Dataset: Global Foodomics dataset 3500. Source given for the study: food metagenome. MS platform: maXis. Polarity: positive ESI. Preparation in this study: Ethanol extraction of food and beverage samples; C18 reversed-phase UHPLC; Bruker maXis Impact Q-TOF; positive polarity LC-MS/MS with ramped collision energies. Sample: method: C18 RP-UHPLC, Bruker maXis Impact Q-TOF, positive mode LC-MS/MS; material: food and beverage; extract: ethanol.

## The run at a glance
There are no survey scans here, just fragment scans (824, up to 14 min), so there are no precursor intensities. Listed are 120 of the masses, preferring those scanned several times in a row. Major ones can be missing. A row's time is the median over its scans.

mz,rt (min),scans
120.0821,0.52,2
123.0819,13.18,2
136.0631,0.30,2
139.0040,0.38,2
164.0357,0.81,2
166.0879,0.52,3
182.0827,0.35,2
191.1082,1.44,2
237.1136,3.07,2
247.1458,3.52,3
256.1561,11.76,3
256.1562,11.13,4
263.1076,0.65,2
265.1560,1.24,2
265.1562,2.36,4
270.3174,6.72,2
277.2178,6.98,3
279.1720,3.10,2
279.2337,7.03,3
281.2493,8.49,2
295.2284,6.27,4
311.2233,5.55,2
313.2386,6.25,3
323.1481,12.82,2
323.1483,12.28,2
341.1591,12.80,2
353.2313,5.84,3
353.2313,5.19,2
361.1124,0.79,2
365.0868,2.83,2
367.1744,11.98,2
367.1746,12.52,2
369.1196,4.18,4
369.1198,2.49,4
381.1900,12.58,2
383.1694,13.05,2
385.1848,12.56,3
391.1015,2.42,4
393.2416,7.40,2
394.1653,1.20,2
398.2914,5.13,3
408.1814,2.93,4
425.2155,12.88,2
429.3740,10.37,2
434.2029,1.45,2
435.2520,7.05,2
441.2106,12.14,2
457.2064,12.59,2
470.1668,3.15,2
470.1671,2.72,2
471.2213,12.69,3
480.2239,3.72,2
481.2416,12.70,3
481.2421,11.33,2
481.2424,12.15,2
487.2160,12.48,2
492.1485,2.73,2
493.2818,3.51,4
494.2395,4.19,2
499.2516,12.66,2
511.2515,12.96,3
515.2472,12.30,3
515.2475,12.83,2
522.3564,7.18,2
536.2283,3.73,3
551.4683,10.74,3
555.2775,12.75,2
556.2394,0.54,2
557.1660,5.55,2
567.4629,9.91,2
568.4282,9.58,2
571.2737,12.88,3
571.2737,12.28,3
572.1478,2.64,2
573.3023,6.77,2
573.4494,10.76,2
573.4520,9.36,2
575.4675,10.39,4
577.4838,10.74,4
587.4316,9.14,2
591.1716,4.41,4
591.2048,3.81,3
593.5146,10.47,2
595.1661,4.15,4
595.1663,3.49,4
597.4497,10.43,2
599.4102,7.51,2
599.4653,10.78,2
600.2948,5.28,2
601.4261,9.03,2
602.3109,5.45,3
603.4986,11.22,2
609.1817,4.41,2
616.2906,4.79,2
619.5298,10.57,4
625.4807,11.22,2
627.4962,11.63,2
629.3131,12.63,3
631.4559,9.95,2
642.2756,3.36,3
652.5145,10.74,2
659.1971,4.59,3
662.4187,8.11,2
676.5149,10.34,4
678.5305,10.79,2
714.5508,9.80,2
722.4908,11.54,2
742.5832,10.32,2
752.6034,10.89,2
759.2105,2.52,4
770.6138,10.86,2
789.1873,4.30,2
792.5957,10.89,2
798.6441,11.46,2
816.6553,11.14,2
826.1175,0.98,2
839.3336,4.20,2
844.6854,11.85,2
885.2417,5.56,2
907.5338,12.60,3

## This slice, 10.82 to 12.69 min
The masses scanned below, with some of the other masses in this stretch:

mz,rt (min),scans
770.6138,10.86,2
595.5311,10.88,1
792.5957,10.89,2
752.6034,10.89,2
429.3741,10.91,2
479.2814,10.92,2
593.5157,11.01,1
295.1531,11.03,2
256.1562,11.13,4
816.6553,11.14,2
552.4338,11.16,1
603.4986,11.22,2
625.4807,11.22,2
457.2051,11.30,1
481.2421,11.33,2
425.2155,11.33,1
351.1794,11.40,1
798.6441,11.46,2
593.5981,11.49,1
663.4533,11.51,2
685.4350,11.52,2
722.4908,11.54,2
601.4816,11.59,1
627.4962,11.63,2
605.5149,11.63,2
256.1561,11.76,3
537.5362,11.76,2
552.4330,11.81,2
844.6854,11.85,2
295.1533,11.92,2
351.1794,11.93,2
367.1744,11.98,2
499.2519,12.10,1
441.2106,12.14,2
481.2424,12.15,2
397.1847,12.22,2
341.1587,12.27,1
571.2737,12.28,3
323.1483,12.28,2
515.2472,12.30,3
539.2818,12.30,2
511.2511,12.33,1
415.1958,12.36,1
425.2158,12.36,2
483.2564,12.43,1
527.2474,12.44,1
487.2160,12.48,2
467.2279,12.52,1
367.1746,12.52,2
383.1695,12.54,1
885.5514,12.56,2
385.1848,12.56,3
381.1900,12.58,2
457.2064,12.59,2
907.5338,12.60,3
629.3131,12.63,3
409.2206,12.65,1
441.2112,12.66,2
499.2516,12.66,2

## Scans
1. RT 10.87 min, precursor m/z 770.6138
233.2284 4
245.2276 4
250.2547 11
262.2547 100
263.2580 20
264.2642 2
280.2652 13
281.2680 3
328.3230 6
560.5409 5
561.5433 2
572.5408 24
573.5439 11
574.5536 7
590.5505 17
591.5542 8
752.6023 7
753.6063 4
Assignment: [M+H]+ of HexCer 38:2;O3, C44H83NO9.
Peaks: 233.2284 = C17H29+; 245.2276 = C18H29+; 250.2547 = C17H32N+; 262.2547 = C18H32N+; 280.2652 = C18H34NO+; 328.3230 = C20H42NO2+; 560.5409 = C37H70NO2+; 572.5408 = C38H70NO2+; 591.5542 = C42H71O+

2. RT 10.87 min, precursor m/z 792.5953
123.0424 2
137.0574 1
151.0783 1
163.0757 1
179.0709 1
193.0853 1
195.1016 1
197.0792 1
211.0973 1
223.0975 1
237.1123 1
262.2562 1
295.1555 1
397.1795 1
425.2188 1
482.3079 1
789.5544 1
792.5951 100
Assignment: Elutes with scan 1, and together they fit one molecule, C44H83NO9, as [M+H]+ there and [M+Na]+ here. A weak lead: HexCer 38:2;O3, C44H83NO9, [M+Na]+. Another ion of the same compound would help confirm this.
Peaks: 123.0424 = C5H8NaO2+; 137.0574 = C6H10NaO2+; 151.0783 = C9H11O2+; 193.0853 = C9H14NaO3+; 197.0792 = C8H14NaO4+; 262.2562 = C18H32N+; 792.5951 = precursor

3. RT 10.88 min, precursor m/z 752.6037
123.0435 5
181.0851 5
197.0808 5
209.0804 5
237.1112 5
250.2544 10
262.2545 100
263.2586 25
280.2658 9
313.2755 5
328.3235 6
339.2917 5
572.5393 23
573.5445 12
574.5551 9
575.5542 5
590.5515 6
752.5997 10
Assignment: Elutes with scan 1, and the two masses fit one molecule, C44H83NO9, as [M+H]+ there and [M+H-H2O]+ here. Going by this scan only: A weak lead: HexCer 38:3;O2, C44H81NO8, [M+H]+.
Peaks: 197.0808 = C10H13O4+; 250.2544 = C17H32N+; 262.2545 = C18H32N+; 280.2658 = C18H34NO+; 313.2755 = C19H37O3+; 328.3235 = C20H42NO2+; 339.2917 = C21H39O3+; 573.5445 = C42H69+; 590.5515 = C38H72NO3+

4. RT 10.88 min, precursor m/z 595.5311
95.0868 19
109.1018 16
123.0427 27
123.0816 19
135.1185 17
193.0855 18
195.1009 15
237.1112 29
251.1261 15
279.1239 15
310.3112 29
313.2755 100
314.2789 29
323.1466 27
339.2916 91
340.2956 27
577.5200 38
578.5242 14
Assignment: Best ion formula, uncertain: C37H71O5+.

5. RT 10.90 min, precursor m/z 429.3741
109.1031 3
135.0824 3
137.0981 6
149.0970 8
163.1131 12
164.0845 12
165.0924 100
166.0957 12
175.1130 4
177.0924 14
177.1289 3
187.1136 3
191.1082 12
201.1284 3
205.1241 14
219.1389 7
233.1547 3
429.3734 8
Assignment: C29H49O2+; most likely C29H48O2 as [M+H]+. No structure assigned. Likely class: Prenol lipids.
Peaks: 137.0981 = C9H13O+; 149.0970 = C10H13O+; 163.1131 = C11H15O+; 165.0924 = C10H13O2+; 175.1130 = C12H15O+; 177.0924 = C11H13O2+; 191.1082 = C12H15O2+; 205.1241 = C13H17O2+; 219.1389 = C14H19O2+; 429.3734 = precursor

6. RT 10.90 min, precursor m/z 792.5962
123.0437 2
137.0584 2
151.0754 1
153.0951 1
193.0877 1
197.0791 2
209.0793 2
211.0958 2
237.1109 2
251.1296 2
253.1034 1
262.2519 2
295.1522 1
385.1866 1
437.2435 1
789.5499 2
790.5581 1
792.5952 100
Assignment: Elutes with scan 1, and together they fit one molecule, C44H83NO9, as [M+H]+ there and [M+Na]+ here. A weak lead: HexCer 38:2;O3, C44H83NO9, [M+Na]+. Another ion of the same compound would help confirm this.
Peaks: 137.0584 = C6H10NaO2+; 193.0877 = C11H13O3+; 197.0791 = C8H14NaO4+; 211.0958 = C9H16NaO4+; 237.1109 = C11H18NaO4+; 262.2519 = C16H33NNa+; 792.5952 = precursor

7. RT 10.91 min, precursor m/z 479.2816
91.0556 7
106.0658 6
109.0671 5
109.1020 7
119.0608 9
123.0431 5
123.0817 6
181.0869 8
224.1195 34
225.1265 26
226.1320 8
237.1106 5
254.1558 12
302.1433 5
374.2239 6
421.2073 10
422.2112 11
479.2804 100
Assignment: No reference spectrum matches. Formula: undetermined. By mass alone: 91.0556 C7H7+.

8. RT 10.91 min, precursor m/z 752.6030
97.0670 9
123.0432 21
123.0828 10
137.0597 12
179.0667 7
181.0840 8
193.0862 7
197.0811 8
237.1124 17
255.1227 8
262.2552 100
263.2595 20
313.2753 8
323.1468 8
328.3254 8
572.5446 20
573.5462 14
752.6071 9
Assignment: Appears at about the same time as scan 1, and together they fit one molecule, C44H83NO9, as [M+H]+ there and [M+H-H2O]+ here. Without that clue: Probably HexCer 38:3;O2, C44H81NO8, as [M+H]+.
Peaks: 97.0670 = C6H9O+; 123.0828 = C8H11O+; 137.0597 = C8H9O2+; 193.0862 = C11H13O3+; 197.0811 = C10H13O4+; 237.1124 = C13H17O4+; 255.1227 = C13H19O5+; 262.2552 = C18H32N+; 313.2753 = C19H37O3+; 328.3254 = C20H42NO2+; 572.5446 = C38H70NO2+; 752.6071 = precursor

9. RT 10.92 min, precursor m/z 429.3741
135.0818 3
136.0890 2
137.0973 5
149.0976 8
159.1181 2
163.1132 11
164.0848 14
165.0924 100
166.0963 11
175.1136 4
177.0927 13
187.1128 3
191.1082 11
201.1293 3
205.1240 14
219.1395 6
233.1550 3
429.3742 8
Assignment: C29H49O2+; most likely C29H48O2 as [M+H]+. No structure assigned. Likely class: Prenol lipids.
Peaks: 137.0973 = C9H13O+; 149.0976 = C10H13O+; 163.1132 = C11H15O+; 165.0924 = C10H13O2+; 177.0927 = C11H13O2+; 191.1082 = C12H15O2+; 205.1240 = C13H17O2+; 219.1395 = C14H19O2+; 429.3742 = precursor

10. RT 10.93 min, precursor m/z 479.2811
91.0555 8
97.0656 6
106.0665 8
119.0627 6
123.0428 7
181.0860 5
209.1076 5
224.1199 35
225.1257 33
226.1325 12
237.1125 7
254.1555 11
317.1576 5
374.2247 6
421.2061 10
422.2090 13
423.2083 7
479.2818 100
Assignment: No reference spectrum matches. Formula: undetermined. By mass alone: 106.0665 C7H8N+, 91.0555 C7H7+.

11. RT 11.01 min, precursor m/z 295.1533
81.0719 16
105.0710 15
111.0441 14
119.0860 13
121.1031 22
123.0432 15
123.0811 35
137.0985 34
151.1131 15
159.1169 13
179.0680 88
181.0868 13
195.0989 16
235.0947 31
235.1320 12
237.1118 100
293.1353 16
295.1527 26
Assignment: Best ion formula, uncertain: C16H23O5+. The call may need more than this one scan.

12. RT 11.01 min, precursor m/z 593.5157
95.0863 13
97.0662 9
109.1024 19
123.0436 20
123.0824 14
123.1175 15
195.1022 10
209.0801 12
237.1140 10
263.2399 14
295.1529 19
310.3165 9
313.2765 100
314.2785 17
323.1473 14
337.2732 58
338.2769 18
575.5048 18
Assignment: Best ion formula, uncertain: C37H69O5+.
Peaks: 95.0863 = C7H11+; 97.0662 = C6H9O+; 109.1024 = C8H13+; 123.0436 = C7H7O2+; 123.0824 = C8H11O+; 123.1175 = C9H15+; 195.1022 = C11H15O3+; 237.1140 = C13H17O4+; 263.2399 = C18H31O+; 313.2765 = C19H37O3+; 575.5048 = C37H67O4+ loss of H2O

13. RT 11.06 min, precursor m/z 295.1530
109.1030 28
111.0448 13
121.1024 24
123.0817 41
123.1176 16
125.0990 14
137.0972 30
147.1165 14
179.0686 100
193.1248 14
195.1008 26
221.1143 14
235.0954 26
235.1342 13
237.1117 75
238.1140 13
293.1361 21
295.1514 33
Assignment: Best ion formula, uncertain: C14H24NaO5+. This scan alone may not settle the call.
Peaks: 109.1030 = C8H13+; 111.0448 = C6H7O2+; 121.1024 = C9H13+; 123.0817 = C8H11O+; 123.1176 = C9H15+; 125.0990 = C8H13O+; 137.0972 = C9H13O+; 179.0686 = C8H12NaO3+; 193.1248 = C12H17O2+; 195.1008 = C9H16NaO3+; 235.0954 = C11H16NaO4+ loss of C3H8O; 237.1117 = C11H18NaO4+ loss of C3H6O; 295.1514 = precursor
Structure candidates for C14H24O5 [M+Na]+, most likely first: 1,2-bis[(4S)-2,2-dimethyl-1,3-dioxolan-4-yl]but-3-en-2-ol, C=CC(O)(CC1COC(C)(C)O1)C1COC(C)(C)O1 0.10; none of these 0.90

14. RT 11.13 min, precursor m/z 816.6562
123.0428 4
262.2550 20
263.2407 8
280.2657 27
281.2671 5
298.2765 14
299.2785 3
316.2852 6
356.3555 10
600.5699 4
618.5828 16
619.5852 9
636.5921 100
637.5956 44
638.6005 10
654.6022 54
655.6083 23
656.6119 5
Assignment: A weak lead: HexCer 40:1;O4, C46H89NO10, [M+H]+.
Peaks: 262.2550 = C18H32N+; 263.2407 = C18H31O+; 280.2657 = C18H34NO+; 298.2765 = C18H36NO2+; 316.2852 = C18H38NO3+; 356.3555 = C22H46NO2+; 618.5828 = C40H76NO3+; 619.5852 = C44H75O+

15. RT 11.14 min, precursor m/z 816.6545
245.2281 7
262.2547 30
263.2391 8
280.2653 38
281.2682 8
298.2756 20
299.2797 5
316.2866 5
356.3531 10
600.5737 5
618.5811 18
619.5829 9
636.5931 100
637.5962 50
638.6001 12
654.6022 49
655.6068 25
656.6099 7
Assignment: A weak lead: HexCer 40:1;O4, C46H89NO10, [M+H]+.
Peaks: 245.2281 = C18H29+; 262.2547 = C18H32N+; 263.2391 = C18H31O+; 280.2653 = C18H34NO+; 298.2756 = C18H36NO2+; 316.2866 = C18H38NO3+; 356.3531 = C22H46NO2+; 636.5931 = C40H78NO4+; 637.5962 = C44H77O2+; 655.6068 = C44H79O3+

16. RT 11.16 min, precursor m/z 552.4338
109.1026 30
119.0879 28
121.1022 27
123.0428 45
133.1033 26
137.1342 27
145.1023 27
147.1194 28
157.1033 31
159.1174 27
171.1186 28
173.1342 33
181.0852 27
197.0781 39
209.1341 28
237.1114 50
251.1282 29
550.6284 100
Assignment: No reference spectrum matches. Formula: undetermined. By mass alone: 157.1033 C12H13+, 137.1342 C10H17+, 109.1026 C8H13+.

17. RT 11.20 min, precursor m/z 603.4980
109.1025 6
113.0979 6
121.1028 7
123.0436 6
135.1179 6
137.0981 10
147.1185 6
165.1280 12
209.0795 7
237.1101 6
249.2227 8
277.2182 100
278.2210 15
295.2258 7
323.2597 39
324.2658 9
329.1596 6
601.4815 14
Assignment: C36H68NaO5+; most likely C36H68O5 as [M+Na]+. No structure assigned. This scan alone may not settle the call.
Peaks: 109.1025 = C8H13+; 113.0979 = C7H13O+; 121.1028 = C9H13+; 135.1179 = C10H15+; 137.0981 = C9H13O+; 147.1185 = C11H15+; 237.1101 = C11H18NaO4+; 295.2258 = C16H32NaO3+
Structure candidates for C36H68O5 [M+Na]+, most likely first: 12-[(Z,12R)-12-hydroxyoctadec-9-enoyl]oxyoctadecanoic acid, CCCCCCC(O)CC=CCCCCCCCC(=O)OC(CCCCCC)CCCCCCCCCCC(=O)O 0.20; [(Z,12R)-12-hydroxyoctadec-9-enoyl] 12-hydroxyoctadecanoate, CCCCCCC(O)CC=CCCCCCCCC(=O)OC(=O)CCCCCCCCCCC(O)CCCCCC 0.06; none of these 0.74

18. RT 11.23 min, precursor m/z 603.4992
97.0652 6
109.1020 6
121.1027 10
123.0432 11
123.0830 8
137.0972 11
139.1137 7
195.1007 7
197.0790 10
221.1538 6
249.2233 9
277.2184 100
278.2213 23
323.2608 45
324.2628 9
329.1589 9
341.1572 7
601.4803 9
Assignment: C36H68NaO5+; most likely C36H68O5 as [M+Na]+. No structure assigned. This scan alone may not settle the call.
Peaks: 97.0652 = C6H9O+; 109.1020 = C8H13+; 121.1027 = C9H13+; 123.0432 = C5H8NaO2+; 123.0830 = C8H11O+; 137.0972 = C9H13O+; 139.1137 = C9H15O+; 195.1007 = C9H16NaO3+; 197.0790 = C8H14NaO4+
Structure candidates for C36H68O5 [M+Na]+, most likely first: 12-[(Z,12R)-12-hydroxyoctadec-9-enoyl]oxyoctadecanoic acid, CCCCCCC(O)CC=CCCCCCCCC(=O)OC(CCCCCC)CCCCCCCCCCC(=O)O 0.20; [(Z,12R)-12-hydroxyoctadec-9-enoyl] 12-hydroxyoctadecanoate, CCCCCCC(O)CC=CCCCCCCCC(=O)OC(=O)CCCCCCCCCCC(O)CCCCCC 0.06; none of these 0.74

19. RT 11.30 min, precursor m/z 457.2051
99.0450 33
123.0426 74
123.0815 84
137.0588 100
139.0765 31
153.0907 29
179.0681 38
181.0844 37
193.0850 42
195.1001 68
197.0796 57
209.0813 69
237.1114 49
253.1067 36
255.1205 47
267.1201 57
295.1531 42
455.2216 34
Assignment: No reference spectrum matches. Formula candidates: C20H34NaO10+, score 0.09. Losses from the precursor: C6H10O5 to 295.1531.

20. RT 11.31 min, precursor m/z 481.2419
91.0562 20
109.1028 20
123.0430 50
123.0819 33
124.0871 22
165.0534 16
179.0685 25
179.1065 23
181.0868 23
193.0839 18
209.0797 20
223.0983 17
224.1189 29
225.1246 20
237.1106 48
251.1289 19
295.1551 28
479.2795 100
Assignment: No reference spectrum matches. Formula: undetermined. By mass alone: 109.1028 C8H13+.

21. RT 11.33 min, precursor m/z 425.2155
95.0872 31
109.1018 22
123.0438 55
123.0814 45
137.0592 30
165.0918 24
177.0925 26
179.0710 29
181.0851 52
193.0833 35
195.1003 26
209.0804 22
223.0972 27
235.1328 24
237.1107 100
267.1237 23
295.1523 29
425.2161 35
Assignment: Best ion formula, uncertain: C20H34NaO8+. This scan alone may not settle the call.
Peaks: 95.0872 = C7H11+; 109.1018 = C8H13+; 123.0814 = C8H11O+; 137.0592 = C6H10NaO2+; 177.0925 = C11H13O2+; 181.0851 = C8H14NaO3+; 193.0833 = C9H14NaO3+; 195.1003 = C9H16NaO3+; 237.1107 = C11H18NaO4+; 295.1523 = C14H24NaO5+; 425.2161 = precursor

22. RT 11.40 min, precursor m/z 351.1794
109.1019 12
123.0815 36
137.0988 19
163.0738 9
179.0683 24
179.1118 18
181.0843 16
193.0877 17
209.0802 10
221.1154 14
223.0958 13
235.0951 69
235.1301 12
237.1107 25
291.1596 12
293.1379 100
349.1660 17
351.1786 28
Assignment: C17H28NaO6+; most likely C17H28O6 as [M+Na]+. No structure assigned.
Peaks: 109.1019 = C8H13+; 123.0815 = C8H11O+; 137.0988 = C9H13O+; 163.0738 = C8H12NaO2+; 179.0683 = C8H12NaO3+; 181.0843 = C8H14NaO3+; 193.0877 = C11H13O3+; 221.1154 = C11H18NaO3+; 223.0958 = C10H16NaO4+; 235.0951 = C11H16NaO4+; 237.1107 = C11H18NaO4+; 291.1596 = C15H24NaO4+ loss of C2H4O2; 293.1379 = C14H22NaO5+ loss of C3H6O; 351.1786 = precursor

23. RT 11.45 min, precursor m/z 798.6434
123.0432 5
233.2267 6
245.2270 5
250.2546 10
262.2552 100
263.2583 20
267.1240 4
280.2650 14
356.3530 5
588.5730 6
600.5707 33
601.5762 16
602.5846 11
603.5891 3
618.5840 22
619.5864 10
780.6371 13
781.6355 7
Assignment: A weak lead: HexCer 40:2;O3, C46H87NO9, [M+H]+.
Peaks: 233.2267 = C17H29+; 245.2270 = C18H29+; 250.2546 = C17H32N+; 262.2552 = C18H32N+; 280.2650 = C18H34NO+; 356.3530 = C22H46NO2+; 588.5730 = C39H74NO2+; 618.5840 = C40H76NO3+; 780.6371 = C46H86NO8+ loss of H2O

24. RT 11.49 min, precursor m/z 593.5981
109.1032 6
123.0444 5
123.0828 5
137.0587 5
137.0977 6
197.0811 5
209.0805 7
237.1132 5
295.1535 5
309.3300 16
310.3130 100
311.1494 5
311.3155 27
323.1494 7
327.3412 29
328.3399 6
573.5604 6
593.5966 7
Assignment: Tentatively CCCCCCCCCCCCCCCCCC(=O)NCCNC(=O)CCCCCCCCCCCCCCCCC or a related isomer (C38H76N2O2, [M+H]+).
Peaks: 109.1032 = C8H13+; 123.0444 = C7H7O2+; 123.0828 = C8H11O+; 137.0977 = C9H13O+; 309.3300 = C20H41N2+; 310.3130 = C20H40NO+; 327.3412 = C20H43N2O+

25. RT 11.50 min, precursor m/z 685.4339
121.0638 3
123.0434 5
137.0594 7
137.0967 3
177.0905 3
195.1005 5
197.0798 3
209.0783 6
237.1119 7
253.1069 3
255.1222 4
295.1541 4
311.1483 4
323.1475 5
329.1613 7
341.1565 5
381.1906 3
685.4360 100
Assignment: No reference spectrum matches. Formula candidates: C38H62NaO9+, score 0.11.

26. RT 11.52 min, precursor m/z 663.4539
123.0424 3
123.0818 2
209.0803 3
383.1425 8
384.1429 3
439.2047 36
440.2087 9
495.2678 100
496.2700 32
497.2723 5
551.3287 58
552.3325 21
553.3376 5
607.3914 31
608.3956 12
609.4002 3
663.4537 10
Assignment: Tris(2,4-di-tert-butylphenyl)phosphate, C42H63O4P, [M+H]+, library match (level 2). SMILES CC(C)(C)c1ccc(OP(=O)(Oc2ccc(C(C)(C)C)cc2C(C)(C)C)Oc2ccc(C(C)(C)C)cc2C(C)(C)C)c(C(C)(C)C)c1. (Organic phosphoric acids and derivatives).
Peaks: 383.1425 = C22H24O4P+; 439.2047 = C26H32O4P+; 495.2678 = C30H40O4P+; 551.3287 = C34H48O4P+; 607.3914 = C38H56O4P+ loss of C4H8; 663.4537 = precursor

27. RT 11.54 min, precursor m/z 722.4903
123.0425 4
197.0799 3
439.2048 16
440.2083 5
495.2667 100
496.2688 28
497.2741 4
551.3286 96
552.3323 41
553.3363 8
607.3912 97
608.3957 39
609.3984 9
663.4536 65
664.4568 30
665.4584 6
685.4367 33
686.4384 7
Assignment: Best ion formula, uncertain: C39H71NaO8P+. The selected precursor is its M+1 isotope peak.

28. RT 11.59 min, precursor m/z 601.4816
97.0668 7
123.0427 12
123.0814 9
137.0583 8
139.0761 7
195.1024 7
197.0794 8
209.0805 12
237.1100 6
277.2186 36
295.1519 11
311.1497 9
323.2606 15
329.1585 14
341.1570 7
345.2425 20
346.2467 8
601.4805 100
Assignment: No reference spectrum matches. Formula candidates: C33H65N2O7+, score 0.17.

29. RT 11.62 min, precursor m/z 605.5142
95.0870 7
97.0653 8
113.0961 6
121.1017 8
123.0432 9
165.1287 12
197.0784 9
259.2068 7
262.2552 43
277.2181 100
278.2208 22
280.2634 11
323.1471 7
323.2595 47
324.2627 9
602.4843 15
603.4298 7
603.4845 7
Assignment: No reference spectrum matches. Formula candidates: C33H69N2O7+, score 0.18. By mass alone: 95.0870 C7H11+.

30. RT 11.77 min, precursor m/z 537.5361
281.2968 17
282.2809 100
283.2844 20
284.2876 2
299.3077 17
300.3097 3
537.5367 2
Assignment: Tentatively N-[2-(hexadecanoylamino)ethyl]hexadecanamide, CCCCCCCCCCCCCCCC(=O)NCCNC(=O)CCCCCCCCCCCCCCC or a related isomer (C34H68N2O2, [M+H]+). Likely class: Fatty Acyls.
Peaks: 281.2968 = C18H37N2+; 282.2809 = C18H36NO+; 299.3077 = C18H39N2O+; 537.5367 = precursor

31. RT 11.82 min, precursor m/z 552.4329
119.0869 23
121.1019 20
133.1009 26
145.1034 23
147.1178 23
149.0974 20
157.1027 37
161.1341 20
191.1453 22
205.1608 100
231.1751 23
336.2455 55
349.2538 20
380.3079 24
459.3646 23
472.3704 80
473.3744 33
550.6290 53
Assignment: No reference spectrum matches. Formula: undetermined. By mass alone: 119.0869 C9H11+.

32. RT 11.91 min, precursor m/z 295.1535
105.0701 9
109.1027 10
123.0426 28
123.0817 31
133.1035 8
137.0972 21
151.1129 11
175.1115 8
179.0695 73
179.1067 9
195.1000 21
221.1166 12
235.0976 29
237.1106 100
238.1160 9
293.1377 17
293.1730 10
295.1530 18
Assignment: Best ion formula, uncertain: C14H24NaO5+. This scan alone may not settle the call.
Peaks: 109.1027 = C8H13+; 123.0426 = C5H8NaO2+; 123.0817 = C8H11O+; 133.1035 = C10H13+; 137.0972 = C9H13O+; 151.1129 = C10H15O+; 175.1115 = C10H16NaO+; 179.0695 = C8H12NaO3+; 195.1000 = C9H16NaO3+; 221.1166 = C11H18NaO3+ loss of C3H6O2; 235.0976 = C11H16NaO4+ loss of C3H8O; 237.1106 = C11H18NaO4+ loss of C3H6O; 295.1530 = precursor
Structure candidates for C14H24O5 [M+Na]+, most likely first: 1,2-bis[(4S)-2,2-dimethyl-1,3-dioxolan-4-yl]but-3-en-2-ol, C=CC(O)(CC1COC(C)(C)O1)C1COC(C)(C)O1 0.12; none of these 0.88

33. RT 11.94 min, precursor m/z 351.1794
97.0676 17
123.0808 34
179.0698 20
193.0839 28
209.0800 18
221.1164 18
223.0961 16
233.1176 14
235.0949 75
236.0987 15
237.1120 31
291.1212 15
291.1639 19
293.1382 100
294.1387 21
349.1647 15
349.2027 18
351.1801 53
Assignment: C17H28NaO6+; most likely C17H28O6 as [M+Na]+. No structure assigned.
Peaks: 179.0698 = C8H12NaO3+; 193.0839 = C9H14NaO3+; 221.1164 = C11H18NaO3+; 223.0961 = C10H16NaO4+; 235.0949 = C11H16NaO4+; 291.1212 = C14H20NaO5+ loss of C3H8O; 291.1639 = C17H23O4+; 351.1801 = precursor

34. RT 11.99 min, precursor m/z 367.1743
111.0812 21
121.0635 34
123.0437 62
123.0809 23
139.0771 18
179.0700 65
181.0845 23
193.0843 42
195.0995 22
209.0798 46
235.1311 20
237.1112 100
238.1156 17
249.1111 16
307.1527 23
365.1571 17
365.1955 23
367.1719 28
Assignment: Best ion formula, uncertain: C17H28NaO7+. The call may need more than this one scan.
Peaks: 111.0812 = C7H11O+; 121.0635 = C6H10NaO+; 139.0771 = C8H11O2+; 179.0700 = C8H12NaO3+; 181.0845 = C8H14NaO3+; 193.0843 = C9H14NaO3+; 195.0995 = C9H16NaO3+; 235.1311 = C12H20NaO3+; 237.1112 = C11H18NaO4+; 249.1111 = C12H18NaO4+; 307.1527 = C15H24NaO5+ loss of C2H4O2; 367.1719 = precursor

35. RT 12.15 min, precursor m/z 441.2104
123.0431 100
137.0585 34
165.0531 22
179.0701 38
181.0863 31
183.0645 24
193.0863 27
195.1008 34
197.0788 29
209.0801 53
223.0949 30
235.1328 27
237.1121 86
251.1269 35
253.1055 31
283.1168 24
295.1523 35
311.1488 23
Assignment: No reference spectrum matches. Formula candidates: C20H34NaO9+, score 0.10. Losses from the precursor: C6H10O4 to 295.1523.

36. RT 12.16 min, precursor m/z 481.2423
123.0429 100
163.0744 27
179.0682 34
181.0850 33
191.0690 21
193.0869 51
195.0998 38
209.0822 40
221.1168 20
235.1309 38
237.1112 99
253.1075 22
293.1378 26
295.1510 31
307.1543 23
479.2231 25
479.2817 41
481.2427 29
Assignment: C23H38NaO9+; most likely C23H38O9 as [M+Na]+. No structure assigned. This scan alone may not settle the call.
Peaks: 123.0429 = C5H8NaO2+; 163.0744 = C8H12NaO2+; 179.0682 = C8H12NaO3+; 181.0850 = C8H14NaO3+; 191.0690 = C9H12NaO3+; 195.0998 = C9H16NaO3+; 221.1168 = C11H18NaO3+; 235.1309 = C12H20NaO3+; 237.1112 = C11H18NaO4+; 293.1378 = C14H22NaO5+; 481.2427 = precursor

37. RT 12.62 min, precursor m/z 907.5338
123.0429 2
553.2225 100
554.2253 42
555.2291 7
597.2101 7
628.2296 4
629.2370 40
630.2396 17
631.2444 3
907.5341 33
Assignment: Best ion formula, uncertain: C55H72N4NaO6+.
Peaks: 597.2101 = C35H30N2NaO6+; 629.2370 = C35H34N4NaO6+; 907.5341 = precursor
Structure candidates for C55H72N4O6 [M+Na]+, most likely first: Pheophytin-b, C=Cc1c(C)c2cc3nc(c4c5[nH]c(cc6nc(cc1[nH]2)C(C=O)=C6CC)c(C)c5C(=O)C4C(=O)OC)C(CCC(=O)OCC=C(C)CCCC(C)CCCC(C)CCCC(C)C)C3C 0.13; none of these 0.87

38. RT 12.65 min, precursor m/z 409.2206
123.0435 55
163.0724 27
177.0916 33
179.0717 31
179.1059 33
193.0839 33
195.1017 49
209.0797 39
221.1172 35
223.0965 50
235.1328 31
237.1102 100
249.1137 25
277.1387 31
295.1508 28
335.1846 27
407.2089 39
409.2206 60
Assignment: Best ion formula, uncertain: C20H34NaO7+. The call may need more than this one scan.
Peaks: 123.0435 = C5H8NaO2+; 179.0717 = C10H11O3+; 179.1059 = C9H16NaO2+; 193.0839 = C9H14NaO3+; 237.1102 = C11H18NaO4+; 249.1137 = C12H18NaO4+; 335.1846 = C17H28NaO5+ loss of C3H6O2; 409.2206 = precursor

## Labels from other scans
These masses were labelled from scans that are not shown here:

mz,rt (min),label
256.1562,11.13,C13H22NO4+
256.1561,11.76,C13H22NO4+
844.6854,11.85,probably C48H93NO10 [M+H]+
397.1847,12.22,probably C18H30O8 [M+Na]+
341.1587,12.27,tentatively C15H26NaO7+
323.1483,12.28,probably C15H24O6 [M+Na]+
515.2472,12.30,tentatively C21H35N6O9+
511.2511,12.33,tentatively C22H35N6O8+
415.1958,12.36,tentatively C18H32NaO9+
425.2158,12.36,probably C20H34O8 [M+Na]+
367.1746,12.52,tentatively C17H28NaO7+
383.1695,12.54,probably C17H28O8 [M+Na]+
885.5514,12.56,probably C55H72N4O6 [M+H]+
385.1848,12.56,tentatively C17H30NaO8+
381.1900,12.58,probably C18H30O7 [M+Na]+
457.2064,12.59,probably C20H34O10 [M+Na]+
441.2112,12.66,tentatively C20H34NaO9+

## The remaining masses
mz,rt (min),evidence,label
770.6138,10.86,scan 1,"HexCer 38:2;O3, C44H83NO9 [M+H]+"
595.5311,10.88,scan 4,tentatively C37H71O5+
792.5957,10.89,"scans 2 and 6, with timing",probably [M+Na]+ of the molecule that gives 770.6138 (HexCer 38:2;O3)
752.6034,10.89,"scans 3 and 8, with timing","likely HexCer 38:3;O2, C44H81NO8 [M+H]+, though it may just be [M+H-H2O]+ of the molecule that gives 770.6138 (HexCer 38:2;O3)"
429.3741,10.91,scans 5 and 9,probably C29H48O2 [M+H]+
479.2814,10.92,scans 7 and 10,unlabelled
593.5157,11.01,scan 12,tentatively C37H69O5+
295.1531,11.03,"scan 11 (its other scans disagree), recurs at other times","tentatively C16H23O5+ (perhaps background, or a peak's tail)"
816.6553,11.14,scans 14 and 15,"tentatively HexCer 40:1;O4, C46H89NO10 [M+H]+"
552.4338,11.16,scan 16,unlabelled
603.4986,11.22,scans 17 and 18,probably C36H68O5 [M+Na]+
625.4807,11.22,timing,probably [M+2Na-H]+ of the molecule that gives 603.4986 (C36H68O5)
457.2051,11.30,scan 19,unlabelled
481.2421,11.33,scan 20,unlabelled
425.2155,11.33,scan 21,tentatively C20H34NaO8+
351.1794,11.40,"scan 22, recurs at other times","probably C17H28O6 [M+Na]+ (perhaps background, or a peak's tail)"
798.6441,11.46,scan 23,"tentatively HexCer 40:2;O3, C46H87NO9 [M+H]+"
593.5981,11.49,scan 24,"tentatively CCCCCCCCCCCCCCCCCC(=O)NCCNC(=O)CCCCCCCCCCCCCCCCC or an isomer, C38H76N2O2 [M+H]+, usually a lab contaminant"
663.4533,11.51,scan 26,"putatively Tris(2,4-di-tert-butylphenyl)phosphate, C42H63O4P [M+H]+, usually a lab contaminant"
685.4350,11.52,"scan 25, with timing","probably [M+Na]+ of the molecule that gives 663.4533 (putatively Tris(2,4-di-tert-butylphenyl)phosphate), usually a lab contaminant"
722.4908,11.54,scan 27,perhaps an isotope peak of C39H71NaO8P+
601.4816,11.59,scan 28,unlabelled
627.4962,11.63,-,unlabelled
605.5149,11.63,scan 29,unlabelled
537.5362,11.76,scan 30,"tentatively N-[2-(hexadecanoylamino)ethyl]hexadecanamide or an isomer, C34H68N2O2 [M+H]+, usually a lab contaminant"
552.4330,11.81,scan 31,unlabelled
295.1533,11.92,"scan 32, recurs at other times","tentatively C14H24NaO5+ (perhaps background, or a peak's tail)"
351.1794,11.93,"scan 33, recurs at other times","probably C17H28O6 [M+Na]+ (perhaps background, or a peak's tail)"
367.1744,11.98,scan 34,tentatively C17H28NaO7+
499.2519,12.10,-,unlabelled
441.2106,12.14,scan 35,unlabelled
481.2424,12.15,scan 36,probably C23H38O9 [M+Na]+
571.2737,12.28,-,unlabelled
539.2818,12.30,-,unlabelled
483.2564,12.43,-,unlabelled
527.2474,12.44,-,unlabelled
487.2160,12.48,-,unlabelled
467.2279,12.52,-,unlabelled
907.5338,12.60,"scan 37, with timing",probably [M+Na]+ of the molecule that gives 885.5514 (C55H72N4O6)
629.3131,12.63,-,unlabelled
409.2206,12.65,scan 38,tentatively C20H34NaO7+
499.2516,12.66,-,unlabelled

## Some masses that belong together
- At 10.86 min, 2 masses probably come from one molecule, HexCer 38:2;O3 (C44H83NO9): 770.6138 [M+H]+ and 792.5957 [M+Na]+.
- At 11.22 min, 2 masses probably come from one molecule, C36H68O5: 603.4986 [M+Na]+ and 625.4807 [M+2Na-H]+.
- At 11.51 min, 2 masses probably come from one molecule, putatively Tris(2,4-di-tert-butylphenyl)phosphate (C42H63O4P), usually a lab contaminant: 663.4533 [M+H]+ and 685.4350 [M+Na]+.
- At 12.56 min, 2 masses probably come from one molecule, C55H72N4O6: 885.5514 [M+H]+ and 907.5338 [M+Na]+.